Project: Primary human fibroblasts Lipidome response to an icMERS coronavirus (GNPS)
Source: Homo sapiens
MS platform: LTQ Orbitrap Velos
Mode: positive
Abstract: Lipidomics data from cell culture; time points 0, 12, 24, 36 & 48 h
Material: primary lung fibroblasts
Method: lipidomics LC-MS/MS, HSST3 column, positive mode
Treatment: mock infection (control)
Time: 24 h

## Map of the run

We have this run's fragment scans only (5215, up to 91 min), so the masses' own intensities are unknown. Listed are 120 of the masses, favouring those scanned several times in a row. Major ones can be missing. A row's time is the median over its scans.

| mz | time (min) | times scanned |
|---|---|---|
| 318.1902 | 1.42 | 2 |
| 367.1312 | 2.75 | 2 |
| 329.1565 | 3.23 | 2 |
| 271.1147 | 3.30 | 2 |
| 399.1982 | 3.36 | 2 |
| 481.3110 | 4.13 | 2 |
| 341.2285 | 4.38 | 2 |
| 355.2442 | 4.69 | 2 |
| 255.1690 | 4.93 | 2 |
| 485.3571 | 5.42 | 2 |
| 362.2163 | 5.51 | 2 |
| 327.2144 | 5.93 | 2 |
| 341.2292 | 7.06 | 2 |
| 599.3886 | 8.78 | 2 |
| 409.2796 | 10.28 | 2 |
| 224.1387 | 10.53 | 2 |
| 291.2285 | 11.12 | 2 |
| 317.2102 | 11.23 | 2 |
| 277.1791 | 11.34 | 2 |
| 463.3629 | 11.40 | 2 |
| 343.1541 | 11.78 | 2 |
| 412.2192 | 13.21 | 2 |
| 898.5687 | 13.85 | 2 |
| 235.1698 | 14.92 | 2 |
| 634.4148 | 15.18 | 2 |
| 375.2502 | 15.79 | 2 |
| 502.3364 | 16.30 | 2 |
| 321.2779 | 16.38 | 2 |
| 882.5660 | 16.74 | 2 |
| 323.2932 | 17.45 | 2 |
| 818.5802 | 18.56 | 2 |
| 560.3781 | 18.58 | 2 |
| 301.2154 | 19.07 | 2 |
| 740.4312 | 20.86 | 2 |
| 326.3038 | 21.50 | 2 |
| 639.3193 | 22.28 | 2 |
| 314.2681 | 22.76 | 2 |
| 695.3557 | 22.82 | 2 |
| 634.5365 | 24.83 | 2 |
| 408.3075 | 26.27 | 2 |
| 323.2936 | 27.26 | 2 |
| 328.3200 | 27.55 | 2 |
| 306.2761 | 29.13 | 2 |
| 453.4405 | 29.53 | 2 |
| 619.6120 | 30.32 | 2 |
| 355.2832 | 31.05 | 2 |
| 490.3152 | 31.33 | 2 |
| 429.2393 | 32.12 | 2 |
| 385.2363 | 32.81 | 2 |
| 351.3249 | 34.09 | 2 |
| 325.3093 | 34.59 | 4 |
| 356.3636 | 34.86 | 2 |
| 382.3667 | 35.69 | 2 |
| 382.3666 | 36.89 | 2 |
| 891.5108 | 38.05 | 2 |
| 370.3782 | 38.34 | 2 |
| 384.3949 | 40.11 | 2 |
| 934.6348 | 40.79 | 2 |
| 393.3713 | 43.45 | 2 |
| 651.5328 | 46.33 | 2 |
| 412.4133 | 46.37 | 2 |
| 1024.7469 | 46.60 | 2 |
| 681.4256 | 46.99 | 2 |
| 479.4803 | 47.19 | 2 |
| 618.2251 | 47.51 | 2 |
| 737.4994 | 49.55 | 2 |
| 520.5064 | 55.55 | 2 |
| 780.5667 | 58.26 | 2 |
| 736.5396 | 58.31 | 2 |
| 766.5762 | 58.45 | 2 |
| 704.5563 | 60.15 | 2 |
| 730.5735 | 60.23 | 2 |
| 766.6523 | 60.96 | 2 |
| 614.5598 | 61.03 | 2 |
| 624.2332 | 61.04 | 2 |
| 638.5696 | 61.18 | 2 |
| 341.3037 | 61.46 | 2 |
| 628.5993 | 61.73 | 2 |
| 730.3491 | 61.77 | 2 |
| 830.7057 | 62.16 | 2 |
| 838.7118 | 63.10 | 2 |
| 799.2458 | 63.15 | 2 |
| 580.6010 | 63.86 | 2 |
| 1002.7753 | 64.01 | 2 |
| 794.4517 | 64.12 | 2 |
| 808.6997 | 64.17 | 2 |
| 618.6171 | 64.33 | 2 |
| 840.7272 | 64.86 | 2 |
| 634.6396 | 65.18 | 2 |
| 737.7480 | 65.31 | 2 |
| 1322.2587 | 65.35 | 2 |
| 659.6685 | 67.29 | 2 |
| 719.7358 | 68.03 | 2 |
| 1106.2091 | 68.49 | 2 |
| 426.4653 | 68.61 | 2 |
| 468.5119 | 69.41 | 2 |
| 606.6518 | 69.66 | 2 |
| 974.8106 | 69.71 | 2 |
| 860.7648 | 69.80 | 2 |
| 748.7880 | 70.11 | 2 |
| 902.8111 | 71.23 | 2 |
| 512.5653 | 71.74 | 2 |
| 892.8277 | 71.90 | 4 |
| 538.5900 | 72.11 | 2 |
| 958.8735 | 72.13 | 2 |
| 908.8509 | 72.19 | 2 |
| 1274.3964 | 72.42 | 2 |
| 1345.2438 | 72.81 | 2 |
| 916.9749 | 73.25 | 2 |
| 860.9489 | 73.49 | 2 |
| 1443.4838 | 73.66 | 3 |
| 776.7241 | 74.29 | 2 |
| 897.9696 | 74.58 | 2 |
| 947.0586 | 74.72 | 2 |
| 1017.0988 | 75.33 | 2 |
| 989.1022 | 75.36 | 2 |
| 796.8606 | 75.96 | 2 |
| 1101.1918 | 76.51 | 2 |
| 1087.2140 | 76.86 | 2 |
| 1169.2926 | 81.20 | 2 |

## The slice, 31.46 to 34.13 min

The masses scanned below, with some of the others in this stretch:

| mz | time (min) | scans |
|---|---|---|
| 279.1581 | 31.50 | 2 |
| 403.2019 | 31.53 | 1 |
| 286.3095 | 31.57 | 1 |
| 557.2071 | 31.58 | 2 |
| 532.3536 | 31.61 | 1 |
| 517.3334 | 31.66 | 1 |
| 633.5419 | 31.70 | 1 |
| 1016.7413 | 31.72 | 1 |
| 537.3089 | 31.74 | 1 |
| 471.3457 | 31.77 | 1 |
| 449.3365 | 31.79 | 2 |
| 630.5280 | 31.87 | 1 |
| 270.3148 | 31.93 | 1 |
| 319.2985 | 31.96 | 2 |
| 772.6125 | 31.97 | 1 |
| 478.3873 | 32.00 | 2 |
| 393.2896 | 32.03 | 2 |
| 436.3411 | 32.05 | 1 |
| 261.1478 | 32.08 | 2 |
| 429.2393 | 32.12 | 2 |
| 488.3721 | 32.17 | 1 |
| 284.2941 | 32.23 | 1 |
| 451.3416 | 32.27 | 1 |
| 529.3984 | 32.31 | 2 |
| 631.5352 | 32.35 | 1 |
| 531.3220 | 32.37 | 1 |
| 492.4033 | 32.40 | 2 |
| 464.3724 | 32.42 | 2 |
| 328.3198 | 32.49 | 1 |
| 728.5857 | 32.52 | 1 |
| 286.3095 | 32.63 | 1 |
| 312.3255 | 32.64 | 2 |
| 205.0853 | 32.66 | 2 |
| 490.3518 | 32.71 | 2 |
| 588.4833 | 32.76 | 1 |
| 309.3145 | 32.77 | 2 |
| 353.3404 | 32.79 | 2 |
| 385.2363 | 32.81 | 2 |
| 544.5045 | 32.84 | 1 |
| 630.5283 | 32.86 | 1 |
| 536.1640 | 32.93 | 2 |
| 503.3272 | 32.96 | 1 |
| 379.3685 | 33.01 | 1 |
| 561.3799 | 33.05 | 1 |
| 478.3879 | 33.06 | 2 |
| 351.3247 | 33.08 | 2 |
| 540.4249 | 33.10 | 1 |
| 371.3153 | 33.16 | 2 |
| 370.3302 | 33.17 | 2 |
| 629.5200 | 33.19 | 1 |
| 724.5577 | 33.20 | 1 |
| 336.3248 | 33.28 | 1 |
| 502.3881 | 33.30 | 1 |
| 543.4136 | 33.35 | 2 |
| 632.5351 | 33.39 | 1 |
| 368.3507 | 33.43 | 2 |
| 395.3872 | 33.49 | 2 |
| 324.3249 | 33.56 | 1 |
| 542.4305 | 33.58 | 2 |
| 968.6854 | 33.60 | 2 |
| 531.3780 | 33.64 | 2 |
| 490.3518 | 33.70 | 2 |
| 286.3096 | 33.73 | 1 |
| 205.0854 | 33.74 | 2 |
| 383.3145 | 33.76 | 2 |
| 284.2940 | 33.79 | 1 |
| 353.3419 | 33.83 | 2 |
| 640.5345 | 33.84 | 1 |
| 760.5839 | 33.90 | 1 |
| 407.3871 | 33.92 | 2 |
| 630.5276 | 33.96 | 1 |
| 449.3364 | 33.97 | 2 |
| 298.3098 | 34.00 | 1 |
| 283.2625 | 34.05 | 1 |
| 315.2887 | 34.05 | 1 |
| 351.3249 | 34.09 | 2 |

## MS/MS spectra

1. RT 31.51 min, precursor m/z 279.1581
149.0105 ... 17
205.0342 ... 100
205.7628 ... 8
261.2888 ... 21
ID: The ion is C16H23O4+. A better scan would help confirm this. Much of the strong signal is not assigned to this ion.

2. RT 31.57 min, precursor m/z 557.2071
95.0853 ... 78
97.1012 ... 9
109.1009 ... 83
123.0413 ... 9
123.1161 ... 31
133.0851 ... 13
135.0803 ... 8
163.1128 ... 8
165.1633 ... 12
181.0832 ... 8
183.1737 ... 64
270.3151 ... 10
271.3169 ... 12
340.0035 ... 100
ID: Fragments with one fitting formula: 165.1633 C12H21+, 135.0803 C9H11O+, 123.1161 C9H15+, 109.1009 C8H13+, 97.1012 C7H13+, 95.0853 C7H11+.

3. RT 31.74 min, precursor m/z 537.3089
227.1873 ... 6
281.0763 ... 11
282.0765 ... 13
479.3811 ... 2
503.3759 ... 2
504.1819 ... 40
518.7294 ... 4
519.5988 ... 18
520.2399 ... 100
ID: Best ion formula, uncertain: C31H47NaO4P+. Another ion of the same compound would help confirm this. Much of the strong signal is not assigned to this ion.

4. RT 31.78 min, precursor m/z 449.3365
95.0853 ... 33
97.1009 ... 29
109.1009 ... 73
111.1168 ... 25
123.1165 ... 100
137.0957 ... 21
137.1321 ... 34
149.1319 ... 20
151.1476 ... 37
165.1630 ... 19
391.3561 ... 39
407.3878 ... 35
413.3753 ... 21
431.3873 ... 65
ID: Fragments with one fitting formula: 165.1630 C12H21+, 151.1476 C11H19+, 149.1319 C11H17+, 137.1321 C10H17+, 137.0957 C9H13O+, 123.1165 C9H15+, 111.1168 C8H15+, 109.1009 C8H13+, 97.1009 C7H13+, 95.0853 C7H11+.

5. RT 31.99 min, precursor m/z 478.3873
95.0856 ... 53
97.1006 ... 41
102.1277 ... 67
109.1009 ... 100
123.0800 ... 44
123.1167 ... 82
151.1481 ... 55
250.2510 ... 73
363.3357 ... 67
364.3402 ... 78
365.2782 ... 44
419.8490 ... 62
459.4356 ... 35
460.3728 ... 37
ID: The ion is C29H52NO4+.

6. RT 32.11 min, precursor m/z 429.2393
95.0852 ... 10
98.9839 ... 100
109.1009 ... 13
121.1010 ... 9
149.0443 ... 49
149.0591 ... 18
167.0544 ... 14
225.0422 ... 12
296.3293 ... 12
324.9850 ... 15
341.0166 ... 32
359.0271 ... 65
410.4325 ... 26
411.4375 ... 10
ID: Likely siloxane background ion.

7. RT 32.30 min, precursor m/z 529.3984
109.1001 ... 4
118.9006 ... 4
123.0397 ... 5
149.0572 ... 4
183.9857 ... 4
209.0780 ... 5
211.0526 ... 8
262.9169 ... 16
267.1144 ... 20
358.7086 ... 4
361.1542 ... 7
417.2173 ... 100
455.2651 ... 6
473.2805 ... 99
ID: Best ion formula, uncertain: C32H53N2O4+. Another ion of the same compound would help confirm this. Much of the strong signal is not assigned to this ion.

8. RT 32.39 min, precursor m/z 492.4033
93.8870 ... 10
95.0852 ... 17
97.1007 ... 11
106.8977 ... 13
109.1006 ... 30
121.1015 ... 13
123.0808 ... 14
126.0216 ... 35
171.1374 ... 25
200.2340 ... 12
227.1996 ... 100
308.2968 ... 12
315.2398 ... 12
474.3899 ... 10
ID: Best ion formula, uncertain: C30H54NO4+. A better scan would help confirm this.
Fragment ions:
- m/z 95.0852 C7H11+
- m/z 97.1007 C7H13+
- m/z 109.1006 C8H13+
- m/z 121.1015 C9H13+
- m/z 123.0808 C8H11O+
- m/z 171.1374 C10H19O2+
- m/z 227.1996 C14H27O2+

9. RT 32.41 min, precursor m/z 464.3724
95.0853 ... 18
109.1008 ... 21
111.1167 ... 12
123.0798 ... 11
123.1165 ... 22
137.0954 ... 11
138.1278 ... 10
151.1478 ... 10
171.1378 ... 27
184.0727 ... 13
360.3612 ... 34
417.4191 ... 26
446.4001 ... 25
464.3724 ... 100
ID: Fragments with one fitting formula: 171.1378 C10H19O2+, 151.1478 C11H19+, 138.1278 C9H16N+, 123.1165 C9H15+, 111.1167 C8H15+, 109.1008 C8H13+, 95.0853 C7H11+.

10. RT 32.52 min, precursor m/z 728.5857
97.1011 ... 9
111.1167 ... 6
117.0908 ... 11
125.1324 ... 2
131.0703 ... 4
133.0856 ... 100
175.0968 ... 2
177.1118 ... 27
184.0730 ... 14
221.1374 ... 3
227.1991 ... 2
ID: Likely formula C38H78O11 ([M+NH4]+, ion C38H82NO11+). Likely class: Organooxygen compounds.
Structure candidates for C38H78O11 [M+NH4]+, most likely first:
- CCCCCCCCCCCCCCCCCCOCCOCCOCCOCCOCCOCCOCCOCCOCCOCCO: 61%
- not listed: 39%
Fragment ions:
- m/z 97.1011 C7H13+
- m/z 111.1167 C8H15+
- m/z 117.0908 C6H13O2+
- m/z 131.0703 C6H11O3+

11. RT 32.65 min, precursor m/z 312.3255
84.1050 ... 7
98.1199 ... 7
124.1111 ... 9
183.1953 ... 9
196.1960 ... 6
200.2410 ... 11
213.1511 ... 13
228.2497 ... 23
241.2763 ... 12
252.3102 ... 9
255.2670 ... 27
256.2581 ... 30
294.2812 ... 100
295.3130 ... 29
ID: Best ion formula, uncertain: C20H42NO+. A better scan would help confirm this.

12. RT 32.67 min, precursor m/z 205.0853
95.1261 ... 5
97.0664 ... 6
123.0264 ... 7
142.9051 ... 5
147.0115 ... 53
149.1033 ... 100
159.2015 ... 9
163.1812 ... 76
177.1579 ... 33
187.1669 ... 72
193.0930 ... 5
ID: The ion is C12H13O3+. A better scan would help confirm this. Much of the strong signal is not assigned to this ion.

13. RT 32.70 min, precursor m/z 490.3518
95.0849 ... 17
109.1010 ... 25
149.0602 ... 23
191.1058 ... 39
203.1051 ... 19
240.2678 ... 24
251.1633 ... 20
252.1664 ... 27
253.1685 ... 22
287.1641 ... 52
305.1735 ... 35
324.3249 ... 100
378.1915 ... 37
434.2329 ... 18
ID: Best ion formula, uncertain: C29H48NO5+.
Structure candidates for C29H44O5 [M+NH4]+, most likely first:
- CCCCCCCCCCC(=O)OC1C=CC(=O)C2(CC(=O)OC2C=C(C)CCC=C(C)C)C1: 14%
- not listed: 86%
Fragment ions:
- m/z 95.0849 C7H11+
- m/z 109.1010 C8H13+
- m/z 149.0602 C9H9O2+
- m/z 191.1058 C12H15O2+
- m/z 203.1051 C13H15O2+
- m/z 240.2678 C16H34N+
- m/z 251.1633 C15H23O3+
- m/z 287.1641 C18H23O3+
- m/z 305.1735 C18H25O4+
- m/z 324.3249 C21H42NO+

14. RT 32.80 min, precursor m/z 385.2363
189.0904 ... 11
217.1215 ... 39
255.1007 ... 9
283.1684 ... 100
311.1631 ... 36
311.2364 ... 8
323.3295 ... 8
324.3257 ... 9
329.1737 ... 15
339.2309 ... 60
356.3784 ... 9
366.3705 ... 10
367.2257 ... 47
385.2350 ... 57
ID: The ion is C24H33O4+.
Fragment ions:
- m/z 189.0904 C12H13O2+
- m/z 217.1215 C14H17O2+
- m/z 255.1007 C16H15O3+
- m/z 283.1684 C19H23O2+
- m/z 311.1631 C20H23O3+ (C4H10O lost)
- m/z 311.2364 C22H31O+ (C2H2O3 lost)
- m/z 329.1737 C20H25O4+ (C4H8 lost)
- m/z 339.2309 C23H31O2+ (CH2O2 lost)
- m/z 367.2257 C24H31O3+ (H2O lost)
- m/z 385.2350 precursor

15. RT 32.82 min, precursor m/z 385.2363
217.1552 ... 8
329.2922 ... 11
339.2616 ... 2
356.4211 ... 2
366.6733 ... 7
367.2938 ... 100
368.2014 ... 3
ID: The ion is C24H33O4+. A better scan would help confirm this. Much of the strong signal is not assigned to this ion.

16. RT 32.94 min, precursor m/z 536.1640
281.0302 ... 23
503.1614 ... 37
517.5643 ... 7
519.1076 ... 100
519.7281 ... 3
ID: Likely siloxane background ion. A better scan would help confirm this.

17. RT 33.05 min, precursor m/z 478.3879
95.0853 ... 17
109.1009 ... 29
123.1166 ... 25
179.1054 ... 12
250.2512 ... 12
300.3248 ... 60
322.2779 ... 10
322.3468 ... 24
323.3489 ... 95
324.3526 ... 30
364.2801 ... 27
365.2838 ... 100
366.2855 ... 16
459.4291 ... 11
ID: Best ion formula, uncertain: C29H52NO4+.
Fragment ions:
- m/z 95.0853 C7H11+
- m/z 109.1009 C8H13+
- m/z 123.1166 C9H15+
- m/z 179.1054 C11H15O2+
- m/z 250.2512 C17H32N+
- m/z 300.3248 C19H42NO+
- m/z 322.3468 C22H44N+
- m/z 365.2838 C26H37O+

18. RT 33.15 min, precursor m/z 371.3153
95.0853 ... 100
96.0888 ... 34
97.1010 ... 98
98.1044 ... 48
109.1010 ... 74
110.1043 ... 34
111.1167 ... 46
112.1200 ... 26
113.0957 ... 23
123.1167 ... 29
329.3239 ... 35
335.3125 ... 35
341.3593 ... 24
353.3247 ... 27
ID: Best ion formula, uncertain: C22H43O4+. A better scan would help confirm this.
Structure candidates for C22H42O4 [M+H]+, most likely first:
- Di(2-ethylhexyl) adipate, CCCCC(CC)COC(=O)CCCCC(=O)OCC(CC)CCCC: 9%
- 6-hexadecoxy-6-oxohexanoic acid, CCCCCCCCCCCCCCCCOC(=O)CCCCC(=O)O: 6%
- 6-(2-hexyldecoxy)-6-oxohexanoic acid, CCCCCCCCC(CCCCCC)COC(=O)CCCCC(=O)O: 3%
- not listed: 82%
Fragment ions:
- m/z 95.0853 C7H11+
- m/z 97.1010 C7H13+
- m/z 109.1010 C8H13+
- m/z 111.1167 C8H15+
- m/z 113.0957 C7H13O+
- m/z 123.1167 C9H15+

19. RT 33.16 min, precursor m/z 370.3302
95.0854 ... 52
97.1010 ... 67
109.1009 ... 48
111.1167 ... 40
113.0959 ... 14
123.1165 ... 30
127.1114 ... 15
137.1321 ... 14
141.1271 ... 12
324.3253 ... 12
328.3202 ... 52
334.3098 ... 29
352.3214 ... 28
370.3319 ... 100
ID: Likely formula C22H43NO3 ([M+H]+, ion C22H44NO3+).
Fragment ions:
- m/z 95.0854 C7H11+
- m/z 97.1010 C7H13+
- m/z 109.1009 C8H13+
- m/z 111.1167 C8H15+
- m/z 113.0959 C7H13O+
- m/z 123.1165 C9H15+
- m/z 127.1114 C8H15O+
- m/z 137.1321 C10H17+
- m/z 141.1271 C9H17O+
- m/z 324.3253 C21H42NO+ (CH2O2 lost)
- m/z 328.3202 C20H42NO2+ (C2H2O lost)
- m/z 334.3098 C22H40NO+ (2 H2O lost)
- m/z 352.3214 C22H42NO2+ (H2O lost)
- m/z 370.3319 precursor

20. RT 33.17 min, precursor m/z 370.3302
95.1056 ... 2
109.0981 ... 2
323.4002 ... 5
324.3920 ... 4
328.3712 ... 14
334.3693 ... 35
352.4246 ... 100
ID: The ion is C22H44NO3+. A better scan would help confirm this. Much of the strong signal is not assigned to this ion.

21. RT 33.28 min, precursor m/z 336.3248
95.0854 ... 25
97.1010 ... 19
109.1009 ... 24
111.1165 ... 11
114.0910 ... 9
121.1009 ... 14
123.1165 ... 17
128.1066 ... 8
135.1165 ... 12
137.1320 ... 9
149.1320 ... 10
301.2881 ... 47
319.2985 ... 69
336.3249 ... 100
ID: A weak lead: FA 22:2 amide, C22H41NO, [M+H]+.
Fragment ions:
- m/z 95.0854 C7H11+
- m/z 97.1010 C7H13+
- m/z 109.1009 C8H13+
- m/z 111.1165 C8H15+
- m/z 114.0910 C6H12NO+
- m/z 121.1009 C9H13+
- m/z 123.1165 C9H15+
- m/z 128.1066 C7H14NO+
- m/z 135.1165 C10H15+
- m/z 137.1320 C10H17+
- m/z 149.1320 C11H17+
- m/z 301.2881 C22H37+ (H2O + NH3 lost)
- m/z 319.2985 C22H39O+ (NH3 lost)
- m/z 336.3249 precursor

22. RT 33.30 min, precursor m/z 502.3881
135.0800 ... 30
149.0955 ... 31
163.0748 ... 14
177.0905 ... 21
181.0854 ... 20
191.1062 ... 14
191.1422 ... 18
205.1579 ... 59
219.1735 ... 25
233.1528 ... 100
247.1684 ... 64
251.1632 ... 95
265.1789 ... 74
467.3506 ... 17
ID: The ion is best explained as C31H52NO4+.
Fragment ions:
- m/z 135.0800 C9H11O+
- m/z 149.0955 C10H13O+
- m/z 163.0748 C10H11O2+
- m/z 177.0905 C11H13O2+
- m/z 181.0854 C10H13O3+
- m/z 191.1062 C12H15O2+
- m/z 191.1422 C13H19O+
- m/z 205.1579 C14H21O+
- m/z 219.1735 C15H23O+
- m/z 233.1528 C15H21O2+
- m/z 247.1684 C16H23O2+
- m/z 251.1632 C15H23O3+
- m/z 265.1789 C16H25O3+
- m/z 467.3506 C31H47O3+ (H2O + NH3 lost)

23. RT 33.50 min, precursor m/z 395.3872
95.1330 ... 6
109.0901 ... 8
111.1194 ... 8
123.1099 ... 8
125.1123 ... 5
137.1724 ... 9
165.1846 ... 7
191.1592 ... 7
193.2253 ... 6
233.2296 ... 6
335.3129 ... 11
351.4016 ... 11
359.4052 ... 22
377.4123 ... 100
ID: The ion is C26H51O2+. A better scan would help confirm this. Much of the strong signal is not assigned to this ion.

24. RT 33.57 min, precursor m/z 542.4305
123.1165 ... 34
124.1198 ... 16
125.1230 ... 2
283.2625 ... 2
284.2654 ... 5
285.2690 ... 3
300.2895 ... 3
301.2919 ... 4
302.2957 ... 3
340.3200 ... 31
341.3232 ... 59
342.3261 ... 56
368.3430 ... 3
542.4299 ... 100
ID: Best ion formula, uncertain: C31H58NO6+. What was isolated is the M+2 isotope of that ion.

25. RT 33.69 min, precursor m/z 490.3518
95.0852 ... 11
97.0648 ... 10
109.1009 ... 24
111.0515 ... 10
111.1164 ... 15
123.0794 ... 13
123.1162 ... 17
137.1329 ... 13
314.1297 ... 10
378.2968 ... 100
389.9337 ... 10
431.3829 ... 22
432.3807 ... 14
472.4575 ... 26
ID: Best ion formula, uncertain: C29H48NO5+. A better scan would help confirm this.

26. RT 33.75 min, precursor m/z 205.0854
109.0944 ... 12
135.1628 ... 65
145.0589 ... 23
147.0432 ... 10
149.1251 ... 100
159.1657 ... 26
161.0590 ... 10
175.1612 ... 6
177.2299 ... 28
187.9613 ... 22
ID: Best ion formula, uncertain: C12H13O3+. A better scan would help confirm this. Much of the strong signal is not assigned to this ion.

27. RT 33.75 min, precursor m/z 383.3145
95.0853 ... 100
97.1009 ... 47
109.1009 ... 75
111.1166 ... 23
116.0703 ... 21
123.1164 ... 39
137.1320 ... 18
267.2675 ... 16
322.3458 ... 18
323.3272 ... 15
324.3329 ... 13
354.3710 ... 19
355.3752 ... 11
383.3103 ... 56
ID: Fragments with one fitting formula: 137.1320 C10H17+, 123.1164 C9H15+, 116.0703 C5H10NO2+, 111.1166 C8H15+, 109.1009 C8H13+, 97.1009 C7H13+, 95.0853 C7H11+.

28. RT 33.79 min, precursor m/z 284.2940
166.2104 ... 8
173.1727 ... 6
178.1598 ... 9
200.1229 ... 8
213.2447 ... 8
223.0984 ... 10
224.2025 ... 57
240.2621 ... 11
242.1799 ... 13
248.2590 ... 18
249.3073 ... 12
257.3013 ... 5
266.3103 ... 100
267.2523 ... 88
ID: Best ion formula, uncertain: C18H38NO+.

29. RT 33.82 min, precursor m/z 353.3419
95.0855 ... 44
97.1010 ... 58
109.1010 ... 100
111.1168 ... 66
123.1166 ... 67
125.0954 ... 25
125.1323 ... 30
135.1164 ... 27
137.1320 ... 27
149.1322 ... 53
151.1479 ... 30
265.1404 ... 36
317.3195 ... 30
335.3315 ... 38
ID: Likely formula C23H44O2 ([M+H]+, ion C23H45O2+).
Fragment ions:
- m/z 95.0855 C7H11+
- m/z 97.1010 C7H13+
- m/z 109.1010 C8H13+
- m/z 111.1168 C8H15+
- m/z 123.1166 C9H15+
- m/z 125.0954 C8H13O+
- m/z 125.1323 C9H17+
- m/z 135.1164 C10H15+
- m/z 137.1320 C10H17+
- m/z 149.1322 C11H17+
- m/z 151.1479 C11H19+
- m/z 317.3195 C23H41+ (2 H2O lost)
- m/z 335.3315 C23H43O+ (H2O lost)

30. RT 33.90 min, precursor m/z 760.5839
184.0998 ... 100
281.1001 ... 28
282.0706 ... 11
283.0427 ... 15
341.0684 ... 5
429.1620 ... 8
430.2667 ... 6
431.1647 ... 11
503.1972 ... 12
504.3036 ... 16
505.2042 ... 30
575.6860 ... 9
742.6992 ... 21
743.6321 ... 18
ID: Best ion formula, uncertain: C42H83NO8P+.

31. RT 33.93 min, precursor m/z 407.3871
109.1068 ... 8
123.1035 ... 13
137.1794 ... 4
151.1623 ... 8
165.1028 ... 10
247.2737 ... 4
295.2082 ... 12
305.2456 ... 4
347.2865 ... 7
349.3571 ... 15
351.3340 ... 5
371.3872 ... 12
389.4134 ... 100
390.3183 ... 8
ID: The ion is C27H51O2+. A better scan would help confirm this. Much of the strong signal is not assigned to this ion.

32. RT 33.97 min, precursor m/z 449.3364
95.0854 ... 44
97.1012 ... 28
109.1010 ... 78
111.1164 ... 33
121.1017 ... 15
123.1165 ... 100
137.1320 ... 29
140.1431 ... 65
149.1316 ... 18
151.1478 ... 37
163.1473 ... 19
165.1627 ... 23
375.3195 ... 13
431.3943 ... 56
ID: Ranked ion formulas (unconfirmed): C26H45N2O4+, score 0.68. The first would be C26H44N2O4 as [M+H]+. If C26H45N2O4+: peaks explained: 165.1627 C12H21+, 163.1473 C12H19+, 151.1478 C11H19+, 149.1316 C11H17+, 140.1431 C9H18N+, 137.1320 C10H17+, 123.1165 C9H15+, 121.1017 C9H13+, 111.1164 C8H15+, 109.1010 C8H13+, 97.1012 C7H13+, 95.0854 C7H11+.

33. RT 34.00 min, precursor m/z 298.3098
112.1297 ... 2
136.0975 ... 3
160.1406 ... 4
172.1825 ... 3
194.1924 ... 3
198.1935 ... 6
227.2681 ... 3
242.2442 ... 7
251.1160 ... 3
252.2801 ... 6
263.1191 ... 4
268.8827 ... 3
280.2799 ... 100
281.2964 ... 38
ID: Best ion formula, uncertain: C19H40NO+.

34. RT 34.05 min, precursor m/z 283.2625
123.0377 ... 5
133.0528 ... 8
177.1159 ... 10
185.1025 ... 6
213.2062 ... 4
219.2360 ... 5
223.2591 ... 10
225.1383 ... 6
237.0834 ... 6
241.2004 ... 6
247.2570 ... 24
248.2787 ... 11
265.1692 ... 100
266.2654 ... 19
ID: Best ion formula, uncertain: C18H35O2+. A better scan would help confirm this. Much of the strong signal is not assigned to this ion.

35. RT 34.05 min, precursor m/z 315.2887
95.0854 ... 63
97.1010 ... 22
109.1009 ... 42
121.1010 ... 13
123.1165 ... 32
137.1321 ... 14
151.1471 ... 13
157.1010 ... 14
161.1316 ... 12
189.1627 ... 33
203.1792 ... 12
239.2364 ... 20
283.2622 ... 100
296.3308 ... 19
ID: Likely formula C19H38O3 ([M+H]+, ion C19H39O3+).
Structure candidates for C19H38O3 [M+H]+, most likely first:
- 2-methoxyethyl hexadecanoate, CCCCCCCCCCCCCCCC(=O)OCCOC: 22%
- not listed: 78%
Fragment ions:
- m/z 95.0854 C7H11+
- m/z 97.1010 C7H13+
- m/z 109.1009 C8H13+
- m/z 121.1010 C9H13+
- m/z 123.1165 C9H15+
- m/z 137.1321 C10H17+
- m/z 151.1471 C11H19+
- m/z 161.1316 C12H17+
- m/z 239.2364 C16H31O+ (C3H8O2 lost)
- m/z 283.2622 C18H35O2+ (CH4O lost)

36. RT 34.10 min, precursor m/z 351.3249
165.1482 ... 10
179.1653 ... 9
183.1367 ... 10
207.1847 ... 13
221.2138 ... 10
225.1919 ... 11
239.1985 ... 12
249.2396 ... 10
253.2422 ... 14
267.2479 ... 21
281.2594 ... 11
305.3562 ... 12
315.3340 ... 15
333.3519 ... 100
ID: The ion is C23H43O2+. A better scan would help confirm this. Much of the strong signal is not assigned to this ion.

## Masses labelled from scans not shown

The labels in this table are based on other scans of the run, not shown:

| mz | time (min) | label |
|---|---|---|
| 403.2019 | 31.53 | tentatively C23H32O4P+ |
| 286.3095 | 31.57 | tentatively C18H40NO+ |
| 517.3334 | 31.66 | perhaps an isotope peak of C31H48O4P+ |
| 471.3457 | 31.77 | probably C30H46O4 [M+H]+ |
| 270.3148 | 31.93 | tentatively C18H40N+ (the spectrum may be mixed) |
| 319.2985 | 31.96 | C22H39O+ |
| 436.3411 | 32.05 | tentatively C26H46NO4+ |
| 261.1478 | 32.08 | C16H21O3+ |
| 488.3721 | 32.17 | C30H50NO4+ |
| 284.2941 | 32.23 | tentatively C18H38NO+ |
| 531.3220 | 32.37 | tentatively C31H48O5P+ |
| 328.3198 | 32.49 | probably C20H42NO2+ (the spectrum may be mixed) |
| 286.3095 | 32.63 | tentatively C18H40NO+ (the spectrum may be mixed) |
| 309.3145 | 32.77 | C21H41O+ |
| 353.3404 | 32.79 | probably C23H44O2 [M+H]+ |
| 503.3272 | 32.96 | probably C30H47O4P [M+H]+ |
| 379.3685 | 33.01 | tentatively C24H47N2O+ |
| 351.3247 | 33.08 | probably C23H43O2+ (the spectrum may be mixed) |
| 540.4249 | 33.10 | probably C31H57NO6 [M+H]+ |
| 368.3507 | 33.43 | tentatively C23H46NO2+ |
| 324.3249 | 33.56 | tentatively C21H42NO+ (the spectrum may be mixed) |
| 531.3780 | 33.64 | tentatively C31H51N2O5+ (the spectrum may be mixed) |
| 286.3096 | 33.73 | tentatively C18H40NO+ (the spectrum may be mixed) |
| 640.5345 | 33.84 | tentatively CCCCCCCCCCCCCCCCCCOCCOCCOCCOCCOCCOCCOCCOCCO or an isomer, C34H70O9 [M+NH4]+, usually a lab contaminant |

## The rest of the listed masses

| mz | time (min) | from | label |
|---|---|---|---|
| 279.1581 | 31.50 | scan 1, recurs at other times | probably C16H23O4+ (the spectrum may be mixed) (perhaps background, or a peak's tail) |
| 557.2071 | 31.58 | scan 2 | not assigned |
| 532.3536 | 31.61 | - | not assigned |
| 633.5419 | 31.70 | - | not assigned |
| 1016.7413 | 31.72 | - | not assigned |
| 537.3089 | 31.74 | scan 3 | tentatively C31H47NaO4P+ (the spectrum may be mixed) |
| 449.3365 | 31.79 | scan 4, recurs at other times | not assigned (perhaps background, or a peak's tail) |
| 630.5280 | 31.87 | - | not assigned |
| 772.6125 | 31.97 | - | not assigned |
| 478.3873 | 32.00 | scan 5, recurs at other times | probably C29H52NO4+ (perhaps background, or a peak's tail) |
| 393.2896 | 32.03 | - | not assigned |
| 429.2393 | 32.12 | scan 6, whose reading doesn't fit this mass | not assigned |
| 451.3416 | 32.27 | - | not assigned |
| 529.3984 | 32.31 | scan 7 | tentatively C32H53N2O4+ (the spectrum may be mixed) |
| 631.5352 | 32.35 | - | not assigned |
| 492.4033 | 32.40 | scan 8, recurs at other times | tentatively C30H54NO4+ (perhaps background, or a peak's tail) |
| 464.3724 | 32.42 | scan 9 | not assigned |
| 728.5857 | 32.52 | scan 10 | probably C38H78O11 [M+NH4]+ |
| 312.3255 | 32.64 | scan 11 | tentatively C20H42NO+ |
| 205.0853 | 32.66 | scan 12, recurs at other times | probably C12H13O3+ (the spectrum may be mixed) (perhaps background, or a peak's tail) |
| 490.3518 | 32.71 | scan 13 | tentatively C29H48NO5+ |
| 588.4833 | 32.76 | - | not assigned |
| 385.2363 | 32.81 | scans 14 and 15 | C24H33O4+ |
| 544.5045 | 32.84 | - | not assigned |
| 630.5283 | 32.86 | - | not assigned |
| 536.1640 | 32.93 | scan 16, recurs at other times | probably a siloxane background ion (perhaps background, or a peak's tail) |
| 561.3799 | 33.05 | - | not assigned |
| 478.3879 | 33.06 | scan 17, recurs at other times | tentatively C29H52NO4+ (perhaps background, or a peak's tail) |
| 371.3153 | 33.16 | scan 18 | tentatively C22H43O4+ |
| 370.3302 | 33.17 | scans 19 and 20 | probably C22H43NO3 [M+H]+ |
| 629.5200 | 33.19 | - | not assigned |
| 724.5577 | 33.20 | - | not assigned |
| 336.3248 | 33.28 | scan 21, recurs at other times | tentatively FA 22:2 amide, C22H41NO [M+H]+, usually a lab contaminant (perhaps background, or a peak's tail) |
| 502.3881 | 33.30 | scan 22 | C31H52NO4+ |
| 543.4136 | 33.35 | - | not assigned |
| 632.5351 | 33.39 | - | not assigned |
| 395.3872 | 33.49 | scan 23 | probably C26H51O2+ (the spectrum may be mixed) |
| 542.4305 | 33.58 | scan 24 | perhaps an isotope peak of C31H58NO6+ |
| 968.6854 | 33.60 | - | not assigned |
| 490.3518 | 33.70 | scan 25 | tentatively C29H48NO5+ |
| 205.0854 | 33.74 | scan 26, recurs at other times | tentatively C12H13O3+ (the spectrum may be mixed) (perhaps background, or a peak's tail) |
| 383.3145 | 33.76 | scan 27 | not assigned |
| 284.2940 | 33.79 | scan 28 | tentatively C18H38NO+ |
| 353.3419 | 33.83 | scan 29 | probably C23H44O2 [M+H]+ |
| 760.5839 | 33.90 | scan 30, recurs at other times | tentatively C42H83NO8P+ (perhaps background, or a peak's tail) |
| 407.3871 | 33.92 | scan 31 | probably C27H51O2+ (the spectrum may be mixed) |
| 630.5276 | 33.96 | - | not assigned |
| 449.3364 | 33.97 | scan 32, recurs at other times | not assigned (perhaps background, or a peak's tail) |
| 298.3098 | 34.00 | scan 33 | tentatively C19H40NO+ |
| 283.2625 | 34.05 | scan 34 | tentatively C18H35O2+ (the spectrum may be mixed) |
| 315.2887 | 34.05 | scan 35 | probably C19H38O3 [M+H]+ |
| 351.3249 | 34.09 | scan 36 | probably C23H43O2+ (the spectrum may be mixed) |